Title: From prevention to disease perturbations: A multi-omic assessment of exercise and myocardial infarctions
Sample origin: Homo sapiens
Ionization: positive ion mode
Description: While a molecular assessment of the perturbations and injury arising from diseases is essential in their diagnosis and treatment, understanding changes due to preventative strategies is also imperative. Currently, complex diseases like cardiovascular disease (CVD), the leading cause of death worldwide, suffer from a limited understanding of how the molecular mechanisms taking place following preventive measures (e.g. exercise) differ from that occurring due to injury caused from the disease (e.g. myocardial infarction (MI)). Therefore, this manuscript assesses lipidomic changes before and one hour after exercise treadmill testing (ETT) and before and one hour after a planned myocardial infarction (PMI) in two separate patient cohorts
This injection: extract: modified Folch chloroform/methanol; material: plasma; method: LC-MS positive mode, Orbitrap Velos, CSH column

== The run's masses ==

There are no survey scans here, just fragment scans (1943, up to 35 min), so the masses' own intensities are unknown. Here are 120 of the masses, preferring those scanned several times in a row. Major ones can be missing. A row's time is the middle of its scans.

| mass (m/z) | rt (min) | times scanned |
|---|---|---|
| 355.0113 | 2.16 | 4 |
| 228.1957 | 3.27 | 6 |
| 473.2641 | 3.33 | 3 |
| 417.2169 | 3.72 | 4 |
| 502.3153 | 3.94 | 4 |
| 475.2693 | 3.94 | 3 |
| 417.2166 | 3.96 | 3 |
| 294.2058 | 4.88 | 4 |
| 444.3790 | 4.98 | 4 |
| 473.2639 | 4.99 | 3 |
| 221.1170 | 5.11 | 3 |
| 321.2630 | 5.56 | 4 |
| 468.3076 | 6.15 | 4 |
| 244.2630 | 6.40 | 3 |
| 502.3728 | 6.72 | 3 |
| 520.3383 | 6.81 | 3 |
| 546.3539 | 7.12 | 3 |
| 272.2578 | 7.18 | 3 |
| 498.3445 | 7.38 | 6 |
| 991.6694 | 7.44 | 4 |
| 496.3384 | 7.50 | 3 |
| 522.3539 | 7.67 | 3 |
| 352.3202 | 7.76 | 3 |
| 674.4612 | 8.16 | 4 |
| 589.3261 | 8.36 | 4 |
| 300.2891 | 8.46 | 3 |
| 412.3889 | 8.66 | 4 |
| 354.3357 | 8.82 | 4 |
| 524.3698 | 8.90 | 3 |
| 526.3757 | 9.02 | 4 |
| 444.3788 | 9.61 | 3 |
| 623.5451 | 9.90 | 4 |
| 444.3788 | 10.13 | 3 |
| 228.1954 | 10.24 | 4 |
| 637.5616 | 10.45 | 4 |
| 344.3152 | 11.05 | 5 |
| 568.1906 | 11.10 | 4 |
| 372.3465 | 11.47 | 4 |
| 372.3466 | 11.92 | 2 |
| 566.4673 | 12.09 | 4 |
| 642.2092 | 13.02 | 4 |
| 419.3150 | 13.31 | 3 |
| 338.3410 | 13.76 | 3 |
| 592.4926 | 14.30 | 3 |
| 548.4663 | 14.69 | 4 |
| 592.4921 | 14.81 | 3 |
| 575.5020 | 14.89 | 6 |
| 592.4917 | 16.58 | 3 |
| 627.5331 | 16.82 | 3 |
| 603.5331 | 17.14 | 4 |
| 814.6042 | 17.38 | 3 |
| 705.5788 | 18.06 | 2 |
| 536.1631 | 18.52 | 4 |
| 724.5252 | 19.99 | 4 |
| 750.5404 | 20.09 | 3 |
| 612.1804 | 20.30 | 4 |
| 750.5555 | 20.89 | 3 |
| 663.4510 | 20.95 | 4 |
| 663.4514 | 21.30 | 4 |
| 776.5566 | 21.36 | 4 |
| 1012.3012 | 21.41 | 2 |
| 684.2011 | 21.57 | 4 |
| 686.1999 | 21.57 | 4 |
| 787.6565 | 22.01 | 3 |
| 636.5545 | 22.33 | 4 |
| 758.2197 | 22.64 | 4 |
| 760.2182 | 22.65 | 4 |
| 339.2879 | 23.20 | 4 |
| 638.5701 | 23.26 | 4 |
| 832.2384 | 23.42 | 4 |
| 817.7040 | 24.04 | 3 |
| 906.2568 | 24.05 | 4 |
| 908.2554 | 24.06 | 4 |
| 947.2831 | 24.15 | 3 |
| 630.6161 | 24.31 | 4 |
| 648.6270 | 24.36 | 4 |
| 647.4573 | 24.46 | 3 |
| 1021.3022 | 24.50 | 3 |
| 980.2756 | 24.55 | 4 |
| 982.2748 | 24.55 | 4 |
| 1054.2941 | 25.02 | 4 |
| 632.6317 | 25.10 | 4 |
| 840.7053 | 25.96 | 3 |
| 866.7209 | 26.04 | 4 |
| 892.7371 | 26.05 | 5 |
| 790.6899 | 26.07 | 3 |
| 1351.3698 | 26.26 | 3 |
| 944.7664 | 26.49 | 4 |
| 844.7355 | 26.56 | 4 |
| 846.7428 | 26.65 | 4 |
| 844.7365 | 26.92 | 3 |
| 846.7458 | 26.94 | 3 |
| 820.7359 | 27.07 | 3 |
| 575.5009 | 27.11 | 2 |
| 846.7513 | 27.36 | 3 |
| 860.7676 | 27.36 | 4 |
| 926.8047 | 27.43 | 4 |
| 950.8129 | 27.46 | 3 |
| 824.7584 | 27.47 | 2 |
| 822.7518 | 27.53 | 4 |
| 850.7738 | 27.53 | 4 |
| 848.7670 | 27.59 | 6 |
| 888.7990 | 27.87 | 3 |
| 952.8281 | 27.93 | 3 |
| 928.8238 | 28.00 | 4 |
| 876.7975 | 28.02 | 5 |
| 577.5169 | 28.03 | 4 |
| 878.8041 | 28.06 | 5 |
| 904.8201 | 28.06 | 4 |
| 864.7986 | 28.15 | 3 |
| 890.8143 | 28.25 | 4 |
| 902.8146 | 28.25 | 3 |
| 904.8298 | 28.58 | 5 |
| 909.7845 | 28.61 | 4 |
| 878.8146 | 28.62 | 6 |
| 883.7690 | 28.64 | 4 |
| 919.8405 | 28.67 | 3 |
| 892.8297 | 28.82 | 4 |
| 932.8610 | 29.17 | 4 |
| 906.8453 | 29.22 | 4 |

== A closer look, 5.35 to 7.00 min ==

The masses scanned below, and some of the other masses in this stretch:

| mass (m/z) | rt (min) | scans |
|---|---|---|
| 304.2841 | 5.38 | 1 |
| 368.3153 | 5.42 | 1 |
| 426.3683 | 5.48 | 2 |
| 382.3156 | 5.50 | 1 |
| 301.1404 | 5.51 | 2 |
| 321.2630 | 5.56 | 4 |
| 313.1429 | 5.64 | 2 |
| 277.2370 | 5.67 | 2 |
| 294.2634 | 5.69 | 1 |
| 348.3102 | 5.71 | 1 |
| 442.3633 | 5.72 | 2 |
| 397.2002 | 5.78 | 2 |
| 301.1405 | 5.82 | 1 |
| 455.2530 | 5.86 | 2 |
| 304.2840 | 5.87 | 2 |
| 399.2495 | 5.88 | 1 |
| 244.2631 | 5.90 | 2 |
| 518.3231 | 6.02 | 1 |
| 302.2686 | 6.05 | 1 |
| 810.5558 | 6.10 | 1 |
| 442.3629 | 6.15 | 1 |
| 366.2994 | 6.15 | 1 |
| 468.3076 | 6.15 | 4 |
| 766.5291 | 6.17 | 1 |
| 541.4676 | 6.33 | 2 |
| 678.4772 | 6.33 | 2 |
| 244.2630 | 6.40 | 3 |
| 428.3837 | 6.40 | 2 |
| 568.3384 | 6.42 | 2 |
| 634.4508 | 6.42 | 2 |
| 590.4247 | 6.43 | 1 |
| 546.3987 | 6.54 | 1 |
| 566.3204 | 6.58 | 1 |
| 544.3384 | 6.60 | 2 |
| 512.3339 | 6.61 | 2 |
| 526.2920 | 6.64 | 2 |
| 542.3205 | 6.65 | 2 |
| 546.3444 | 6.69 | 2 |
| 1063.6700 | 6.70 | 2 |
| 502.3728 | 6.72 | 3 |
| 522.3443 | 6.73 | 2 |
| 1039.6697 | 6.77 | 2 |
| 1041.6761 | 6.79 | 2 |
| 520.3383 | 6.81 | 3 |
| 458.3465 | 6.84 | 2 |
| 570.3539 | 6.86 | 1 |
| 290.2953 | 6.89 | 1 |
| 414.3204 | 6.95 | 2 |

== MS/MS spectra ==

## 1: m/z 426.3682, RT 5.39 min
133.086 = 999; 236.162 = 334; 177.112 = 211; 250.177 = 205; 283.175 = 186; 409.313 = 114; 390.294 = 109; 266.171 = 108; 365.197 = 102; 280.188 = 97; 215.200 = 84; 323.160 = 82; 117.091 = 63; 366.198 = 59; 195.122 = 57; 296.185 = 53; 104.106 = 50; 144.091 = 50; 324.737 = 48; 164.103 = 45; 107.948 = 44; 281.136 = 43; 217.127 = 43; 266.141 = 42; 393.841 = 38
By mass alone: 133.086 C6H13O3+, 117.091 C6H13O2+. Commonly read as 133.086 (polyethylene glycol unit), though other structures fit. No formula scored well. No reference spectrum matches.

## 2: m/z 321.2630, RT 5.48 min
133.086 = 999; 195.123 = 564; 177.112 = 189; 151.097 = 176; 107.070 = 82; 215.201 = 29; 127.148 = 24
Tentatively 2-[2-[2-(2-nonoxyethoxy)ethoxy]ethoxy]ethanol, CCCCCCCCCOCCOCCOCCOCCO (C17H36O5, [M+H]+). Confidence 0.70. Likely class: Organooxygen compounds.
Peak formulas, by exact mass: 107.070 = C4H11O3+; 151.097 = C6H15O4+; 195.123 = C8H19O5+
Ranked candidates for C17H36O5 [M+H]+: 2-[2-[2-(2-nonoxyethoxy)ethoxy]ethoxy]ethanol, CCCCCCCCCOCCOCCOCCOCCO: 70%; 2-[2-[2-[2-(7-methyloctoxy)ethoxy]ethoxy]ethoxy]ethanol, CC(C)CCCCCCOCCOCCOCCOCCO: 3%; none of these: 27%

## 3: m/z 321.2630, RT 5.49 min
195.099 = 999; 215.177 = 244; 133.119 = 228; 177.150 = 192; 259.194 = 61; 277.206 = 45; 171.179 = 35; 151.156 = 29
Composition C17H37O5+; not identified further. A better scan would help confirm this. Some main peaks are unassigned, so the spectrum may be mixed.

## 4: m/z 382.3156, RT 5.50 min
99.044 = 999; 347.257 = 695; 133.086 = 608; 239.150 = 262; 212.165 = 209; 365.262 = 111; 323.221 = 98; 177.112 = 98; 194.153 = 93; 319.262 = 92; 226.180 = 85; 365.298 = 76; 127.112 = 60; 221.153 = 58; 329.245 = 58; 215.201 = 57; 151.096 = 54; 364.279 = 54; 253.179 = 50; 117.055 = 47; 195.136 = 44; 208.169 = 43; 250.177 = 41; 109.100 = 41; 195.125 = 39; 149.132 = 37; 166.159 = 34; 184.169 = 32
C19H44NO6+; most likely C19H40O6 as [M+NH4]+. No structure assigned. Confidence 0.89. Likely class: Organooxygen compounds. A better scan would help confirm this.
Peak formulas, by exact mass: 99.044 = C5H7O2+; 109.100 = C8H13+; 117.055 = C5H9O3+; 127.112 = C8H15O+; 133.086 = C6H13O3+; 151.096 = C6H15O4+; 177.112 = C8H17O4+; 194.153 = C12H20NO+; 208.169 = C13H22NO+
Ranked candidates for C19H40O6 [M+NH4]+: 3,6,9,12,15-Pentaoxatetracosan-1-ol, CCCCCCCCCOCCOCCOCCOCCOCCO: 33%; CC(C)CCCCCCOCCOCCOCCOCCOCCO: 9%; CCC(C)CCCCCOCCOCCOCCOCCOCCO: 4%; CCCCCC(C)CCOCCOCCOCCOCCOCCO: 4%; none of these: 50%

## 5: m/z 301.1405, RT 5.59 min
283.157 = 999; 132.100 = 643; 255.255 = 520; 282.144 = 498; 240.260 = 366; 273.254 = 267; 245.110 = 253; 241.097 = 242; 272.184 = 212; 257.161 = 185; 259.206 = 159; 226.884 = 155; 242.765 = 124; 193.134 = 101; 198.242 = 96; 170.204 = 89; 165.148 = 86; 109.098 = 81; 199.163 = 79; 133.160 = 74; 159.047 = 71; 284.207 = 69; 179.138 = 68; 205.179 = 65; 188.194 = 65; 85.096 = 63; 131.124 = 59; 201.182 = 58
Best ion formula, uncertain: C16H22NaO4+. A better scan would help confirm this.

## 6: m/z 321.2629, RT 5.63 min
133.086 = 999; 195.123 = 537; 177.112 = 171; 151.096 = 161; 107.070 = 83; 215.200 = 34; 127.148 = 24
Tentatively 2-[2-[2-(2-nonoxyethoxy)ethoxy]ethoxy]ethanol, CCCCCCCCCOCCOCCOCCOCCO (C17H36O5, [M+H]+). Confidence 0.70.
Peak formulas, by exact mass: 107.070 = C4H11O3+; 151.096 = C6H15O4+; 195.123 = C8H19O5+
Ranked candidates for C17H36O5 [M+H]+: 2-[2-[2-(2-nonoxyethoxy)ethoxy]ethoxy]ethanol, CCCCCCCCCOCCOCCOCCOCCO: 70%; 2-[2-[2-[2-(7-methyloctoxy)ethoxy]ethoxy]ethoxy]ethanol, CC(C)CCCCCCOCCOCCOCCOCCO: 3%; none of these: 27%

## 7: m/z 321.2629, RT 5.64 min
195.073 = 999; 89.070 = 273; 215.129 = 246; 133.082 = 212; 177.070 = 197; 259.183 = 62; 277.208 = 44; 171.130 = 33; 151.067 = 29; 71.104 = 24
Composition C17H37O5+; not identified further. A better scan would help confirm this. Some main peaks are unassigned, so the spectrum may be mixed.

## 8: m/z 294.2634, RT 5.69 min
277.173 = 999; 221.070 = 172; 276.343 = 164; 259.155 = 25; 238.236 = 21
Best ion formula, uncertain: C15H36NO4+. Another ion of the same compound would help confirm this. Some main peaks are unassigned, so the spectrum may be mixed.

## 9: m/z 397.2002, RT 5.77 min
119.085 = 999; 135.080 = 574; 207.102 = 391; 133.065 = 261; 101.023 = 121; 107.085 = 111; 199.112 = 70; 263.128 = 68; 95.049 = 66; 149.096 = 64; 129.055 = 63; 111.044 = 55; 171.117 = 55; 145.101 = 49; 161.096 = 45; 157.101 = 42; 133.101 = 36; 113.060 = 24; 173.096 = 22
Best ion formula, uncertain: C24H29O5+. Confidence 0.58.
Peak formulas, by exact mass: 95.049 = C6H7O+; 101.023 = C4H5O3+; 107.085 = C8H11+; 111.044 = C6H7O2+; 119.085 = C9H11+; 129.055 = C6H9O3+; 133.065 = C9H9O+; 135.080 = C9H11O+; 145.101 = C11H13+; 149.096 = C10H13O+; 157.101 = C12H13+; 161.096 = C11H13O+; 171.117 = C13H15+; 199.112 = C14H15O+; 207.102 = C12H15O3+; 263.128 = C15H19O4+
Ranked candidates for C24H30O6 [M+H-H2O]+: Dimethyldibenzylidene sorbitol, Cc1ccc(C2OC3COC(c4ccc(C)c(C)c4)OC3C(C(O)CO)O2)cc1C: 10%; Cc1cc(C)cc(C2OC3COC(c4cc(C)cc(C)c4)OC3C(C(O)CO)O2)c1: 3%; none of these: 87%

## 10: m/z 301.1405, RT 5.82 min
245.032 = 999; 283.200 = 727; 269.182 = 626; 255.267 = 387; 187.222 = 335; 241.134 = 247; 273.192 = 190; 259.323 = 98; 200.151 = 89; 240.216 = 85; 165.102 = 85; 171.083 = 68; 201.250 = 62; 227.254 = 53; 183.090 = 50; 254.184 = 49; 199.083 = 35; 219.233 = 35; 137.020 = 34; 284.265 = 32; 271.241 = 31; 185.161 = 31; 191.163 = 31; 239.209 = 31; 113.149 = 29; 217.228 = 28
Best ion formula, uncertain: C16H22NaO4+. A better scan would help confirm this.

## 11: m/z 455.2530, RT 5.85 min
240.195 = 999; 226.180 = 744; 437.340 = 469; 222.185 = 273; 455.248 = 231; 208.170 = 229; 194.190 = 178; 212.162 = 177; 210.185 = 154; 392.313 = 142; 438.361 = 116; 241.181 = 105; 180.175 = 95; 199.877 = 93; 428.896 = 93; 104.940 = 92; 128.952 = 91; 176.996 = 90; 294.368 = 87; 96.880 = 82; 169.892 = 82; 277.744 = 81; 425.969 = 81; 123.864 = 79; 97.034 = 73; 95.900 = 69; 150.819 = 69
Best ion formula, uncertain: C26H35N2O5+. Confidence 0.54.
Peak formulas, by exact mass: 180.175 = C12H22N+; 194.190 = C13H24N+; 208.170 = C13H22NO+; 210.185 = C13H24NO+; 222.185 = C14H24NO+; 226.180 = C13H24NO2+; 240.195 = C14H26NO2+; 455.248 = C26H35N2O5+ precursor

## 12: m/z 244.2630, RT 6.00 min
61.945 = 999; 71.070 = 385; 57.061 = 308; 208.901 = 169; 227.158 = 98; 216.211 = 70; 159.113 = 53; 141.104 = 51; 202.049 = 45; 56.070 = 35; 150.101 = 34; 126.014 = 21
Best ion formula, uncertain: C15H34NO+. A better scan would help confirm this. Some main peaks are unassigned, so the spectrum may be mixed.

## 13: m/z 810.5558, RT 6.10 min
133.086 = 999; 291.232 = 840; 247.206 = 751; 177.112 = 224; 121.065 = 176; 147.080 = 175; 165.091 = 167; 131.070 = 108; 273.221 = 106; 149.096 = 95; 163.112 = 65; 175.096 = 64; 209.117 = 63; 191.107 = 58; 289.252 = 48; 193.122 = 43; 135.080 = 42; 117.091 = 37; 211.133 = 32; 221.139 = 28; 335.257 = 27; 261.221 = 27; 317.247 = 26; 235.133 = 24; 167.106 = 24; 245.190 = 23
[M+NH4]+ of C41H76O14; a weak lead is CCCCCCCCCc1ccc(OCCOCCOCCOCCOCCOCCOCCOCCOCCOCCOCCOCCOCCO)cc1 or something close to it. Confidence 0.53. Likely class: Phenol ethers.
Peak formulas, by exact mass: 121.065 = C8H9O+; 131.070 = C6H11O3+; 133.086 = C6H13O3+; 135.080 = C9H11O+; 147.080 = C10H11O+; 149.096 = C10H13O+; 163.112 = C11H15O+; 165.091 = C10H13O2+; 175.096 = C8H15O4+; 177.112 = C8H17O4+; 191.107 = C12H15O2+; 193.122 = C12H17O2+; 209.117 = C12H17O3+; 247.206 = C17H27O+; 273.221 = C19H29O+; 289.252 = C20H33O+; 291.232 = C19H31O2+
Ranked candidates for C41H76O14 [M+NH4]+: CCCCCCCCCc1ccc(OCCOCCOCCOCCOCCOCCOCCOCCOCCOCCOCCOCCOCCO)cc1: 38%; CCC(C)CCC(CC)c1ccc(OCCOCCOCCOCCOCCOCCOCCOCCOCCOCCOCCOCCOCCO)cc1: 6%; CCCCCCC(C)(C)c1ccc(OCCOCCOCCOCCOCCOCCOCCOCCOCCOCCOCCOCCOCCO)cc1: 5%; CCCCCC(C)(CC)c1ccc(OCCOCCOCCOCCOCCOCCOCCOCCOCCOCCOCCOCCOCCO)cc1: 4%; none of these: 47%

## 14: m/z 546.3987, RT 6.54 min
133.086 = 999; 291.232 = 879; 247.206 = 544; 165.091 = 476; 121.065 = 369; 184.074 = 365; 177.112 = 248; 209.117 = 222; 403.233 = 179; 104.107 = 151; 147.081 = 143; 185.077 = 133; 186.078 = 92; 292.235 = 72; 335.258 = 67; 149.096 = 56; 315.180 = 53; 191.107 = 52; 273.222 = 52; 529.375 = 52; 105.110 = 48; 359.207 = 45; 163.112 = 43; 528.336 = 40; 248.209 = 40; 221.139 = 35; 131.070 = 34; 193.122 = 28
Formula candidates: C29H56NO8+, score 0.85. Assuming C29H56NO8+: assigned ions: 529.375 C29H53O8+, 403.233 C20H35O8+, 359.207 C18H31O7+, 315.180 C16H27O6+, 291.232 C19H31O2+, 273.222 C19H29O+, 247.206 C17H27O+, 209.117 C12H17O3+, 191.107 C12H15O2+, 165.091 C10H13O2+, 163.112 C11H15O+, 149.096 C10H13O+, 147.081 C10H11O+, 121.065 C8H9O+. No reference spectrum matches.

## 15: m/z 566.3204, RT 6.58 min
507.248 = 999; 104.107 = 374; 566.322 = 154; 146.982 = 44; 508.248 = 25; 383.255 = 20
Probably LPC 20:4, C28H50NO7P, as [M+Na]+. Confidence 0.89.
Peak formulas, by exact mass: 104.107 = C5H14NO+; 146.982 = C2H5NaO4P+; 507.248 = C25H41NaO7P+ (C3H9N lost); 566.322 = C28H50NNaO7P+ precursor

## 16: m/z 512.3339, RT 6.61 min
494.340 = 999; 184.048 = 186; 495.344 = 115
Composition C24H51NO8P+; not identified further. A better scan would help confirm this. Some main peaks are unassigned, so the spectrum may be mixed.

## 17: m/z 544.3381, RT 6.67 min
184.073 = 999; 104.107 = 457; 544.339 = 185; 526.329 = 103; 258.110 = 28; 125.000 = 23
Appears at about the same time as scan 15, and together they fit one molecule, C28H50NO7P, as [M+Na]+ there and [M+H]+ here. [M+H]+ of LPC 20:4, C28H50NO7P (rule-based lipid annotation).
Peak formulas, by exact mass: 104.107 = C5H14NO+; 184.073 = C5H15NO4P+; 526.329 = C28H49NO6P+ (H2O lost); 544.339 = C28H51NO7P+ precursor

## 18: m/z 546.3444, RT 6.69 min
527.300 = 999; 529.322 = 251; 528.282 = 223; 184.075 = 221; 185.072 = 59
Best ion formula, uncertain: C28H51NO7P+. The selected precursor is its M+2 isotope peak.

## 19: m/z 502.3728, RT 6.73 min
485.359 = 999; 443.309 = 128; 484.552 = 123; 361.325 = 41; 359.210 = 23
Best ion formula, uncertain: C27H52NO7+. A better scan would help confirm this. Some main peaks are unassigned, so the spectrum may be mixed.

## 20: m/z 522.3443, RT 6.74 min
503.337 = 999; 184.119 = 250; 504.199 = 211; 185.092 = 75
Tentatively the lipid LPC 18:2 (C26H50NO7P, [M+H]+). The selected precursor is its M+2 isotope peak. Confidence 0.53.

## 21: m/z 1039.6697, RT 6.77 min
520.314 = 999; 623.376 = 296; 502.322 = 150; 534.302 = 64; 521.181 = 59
Best ion formula, uncertain: C52H101N2O14P2+. A better scan would help confirm this. Some main peaks are unassigned, so the spectrum may be mixed.

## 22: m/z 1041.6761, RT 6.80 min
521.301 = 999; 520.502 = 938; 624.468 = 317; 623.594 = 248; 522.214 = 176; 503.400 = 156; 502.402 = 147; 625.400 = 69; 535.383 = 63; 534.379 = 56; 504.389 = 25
Best ion formula, uncertain: C52H101N2O14P2+. The selected precursor is its M+2 isotope peak.

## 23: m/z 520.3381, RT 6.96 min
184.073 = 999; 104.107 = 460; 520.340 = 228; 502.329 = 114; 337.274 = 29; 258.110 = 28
lysophosphatidylcholine; LPC 18:2; C26H50NO7P; [M+H]+. Double-bond position and branching are not determined.
Peak formulas, by exact mass: 104.107 = C5H14NO+; 184.073 = C5H15NO4P+; 502.329 = C26H49NO6P+ (H2O lost); 520.340 = C26H51NO7P+ precursor

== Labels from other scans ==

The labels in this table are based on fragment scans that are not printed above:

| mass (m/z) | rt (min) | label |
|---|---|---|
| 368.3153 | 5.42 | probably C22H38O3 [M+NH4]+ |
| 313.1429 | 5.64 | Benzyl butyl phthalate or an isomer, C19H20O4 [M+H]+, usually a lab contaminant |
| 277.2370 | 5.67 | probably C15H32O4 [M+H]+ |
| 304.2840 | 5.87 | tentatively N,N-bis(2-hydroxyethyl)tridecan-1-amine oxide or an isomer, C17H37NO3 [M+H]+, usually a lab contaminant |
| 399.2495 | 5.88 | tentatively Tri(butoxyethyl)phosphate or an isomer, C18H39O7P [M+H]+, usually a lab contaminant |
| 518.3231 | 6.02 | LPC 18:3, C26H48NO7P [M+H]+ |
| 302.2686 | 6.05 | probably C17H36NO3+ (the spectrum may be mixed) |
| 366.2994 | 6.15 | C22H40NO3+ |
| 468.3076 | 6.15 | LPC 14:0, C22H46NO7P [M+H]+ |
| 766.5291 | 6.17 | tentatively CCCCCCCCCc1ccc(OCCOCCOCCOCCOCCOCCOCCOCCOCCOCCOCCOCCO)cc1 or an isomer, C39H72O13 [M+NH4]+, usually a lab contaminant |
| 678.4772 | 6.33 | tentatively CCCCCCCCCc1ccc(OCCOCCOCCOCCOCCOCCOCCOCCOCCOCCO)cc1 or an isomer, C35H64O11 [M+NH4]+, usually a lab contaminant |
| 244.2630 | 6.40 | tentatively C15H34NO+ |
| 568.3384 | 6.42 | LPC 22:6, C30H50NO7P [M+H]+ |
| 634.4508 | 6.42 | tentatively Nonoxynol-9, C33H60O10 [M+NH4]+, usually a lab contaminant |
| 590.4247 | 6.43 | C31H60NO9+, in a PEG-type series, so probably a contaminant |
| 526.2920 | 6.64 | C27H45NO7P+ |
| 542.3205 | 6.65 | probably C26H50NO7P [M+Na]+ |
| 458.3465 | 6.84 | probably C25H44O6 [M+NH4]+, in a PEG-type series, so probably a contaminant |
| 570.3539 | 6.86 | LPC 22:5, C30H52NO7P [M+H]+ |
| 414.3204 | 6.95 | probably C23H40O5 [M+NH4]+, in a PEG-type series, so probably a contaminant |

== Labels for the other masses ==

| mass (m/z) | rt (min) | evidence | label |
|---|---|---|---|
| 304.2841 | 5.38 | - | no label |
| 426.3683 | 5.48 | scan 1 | no label |
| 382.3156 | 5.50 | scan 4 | probably C19H40O6 [M+NH4]+ |
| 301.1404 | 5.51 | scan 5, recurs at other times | tentatively C16H22NaO4+ (perhaps background, or a peak's tail) |
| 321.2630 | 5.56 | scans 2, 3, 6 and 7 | tentatively 2-[2-[2-(2-nonoxyethoxy)ethoxy]ethoxy]ethanol, C17H36O5 [M+H]+, usually a lab contaminant |
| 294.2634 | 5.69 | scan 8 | tentatively C15H36NO4+ (the spectrum may be mixed) |
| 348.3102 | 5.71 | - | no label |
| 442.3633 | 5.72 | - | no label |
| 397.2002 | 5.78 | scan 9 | tentatively C24H29O5+ |
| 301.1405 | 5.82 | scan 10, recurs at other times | tentatively C16H22NaO4+ (perhaps background, or a peak's tail) |
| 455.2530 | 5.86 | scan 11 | tentatively C26H35N2O5+ |
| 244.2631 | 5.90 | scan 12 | tentatively C15H34NO+ (the spectrum may be mixed) |
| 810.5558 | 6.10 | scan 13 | tentatively CCCCCCCCCc1ccc(OCCOCCOCCOCCOCCOCCOCCOCCOCCOCCOCCOCCOCCO)cc1 or an isomer, C41H76O14 [M+NH4]+, usually a lab contaminant |
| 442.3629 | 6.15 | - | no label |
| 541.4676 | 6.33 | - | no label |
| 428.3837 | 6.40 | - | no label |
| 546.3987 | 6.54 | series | probably an ethoxylated polymer, one of a series 44.026 Da apart in neutral mass |
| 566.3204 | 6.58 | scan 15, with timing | probably [M+Na]+ of the molecule that gives 544.3384 (LPC 20:4) |
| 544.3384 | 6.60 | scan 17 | LPC 20:4, C28H50NO7P [M+H]+ |
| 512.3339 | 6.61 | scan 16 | probably C24H51NO8P+ (the spectrum may be mixed) |
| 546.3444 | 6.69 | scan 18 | perhaps an isotope peak of C28H51NO7P+ |
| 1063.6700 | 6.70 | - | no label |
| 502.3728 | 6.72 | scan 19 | tentatively C27H52NO7+ (the spectrum may be mixed), in a PEG-type series, so probably a contaminant |
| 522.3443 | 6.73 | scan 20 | perhaps an isotope peak of C26H51NO7P+ |
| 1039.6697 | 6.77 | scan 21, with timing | probably [2M+H]+ of the molecule that gives 520.3383 (LPC 18:2) |
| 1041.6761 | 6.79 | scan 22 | perhaps an isotope peak of C52H101N2O14P2+ |
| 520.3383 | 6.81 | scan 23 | LPC 18:2, C26H50NO7P [M+H]+ |
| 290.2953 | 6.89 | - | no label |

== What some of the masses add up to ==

- At 6.60 min, 2 masses probably come from one molecule, LPC 20:4 (C28H50NO7P): 544.3384 [M+H]+ and 566.3204 [M+Na]+.
- At 6.81 min, 2 masses probably come from one molecule, LPC 18:2 (C26H50NO7P): 520.3383 [M+H]+ and 1039.6697 [2M+H]+.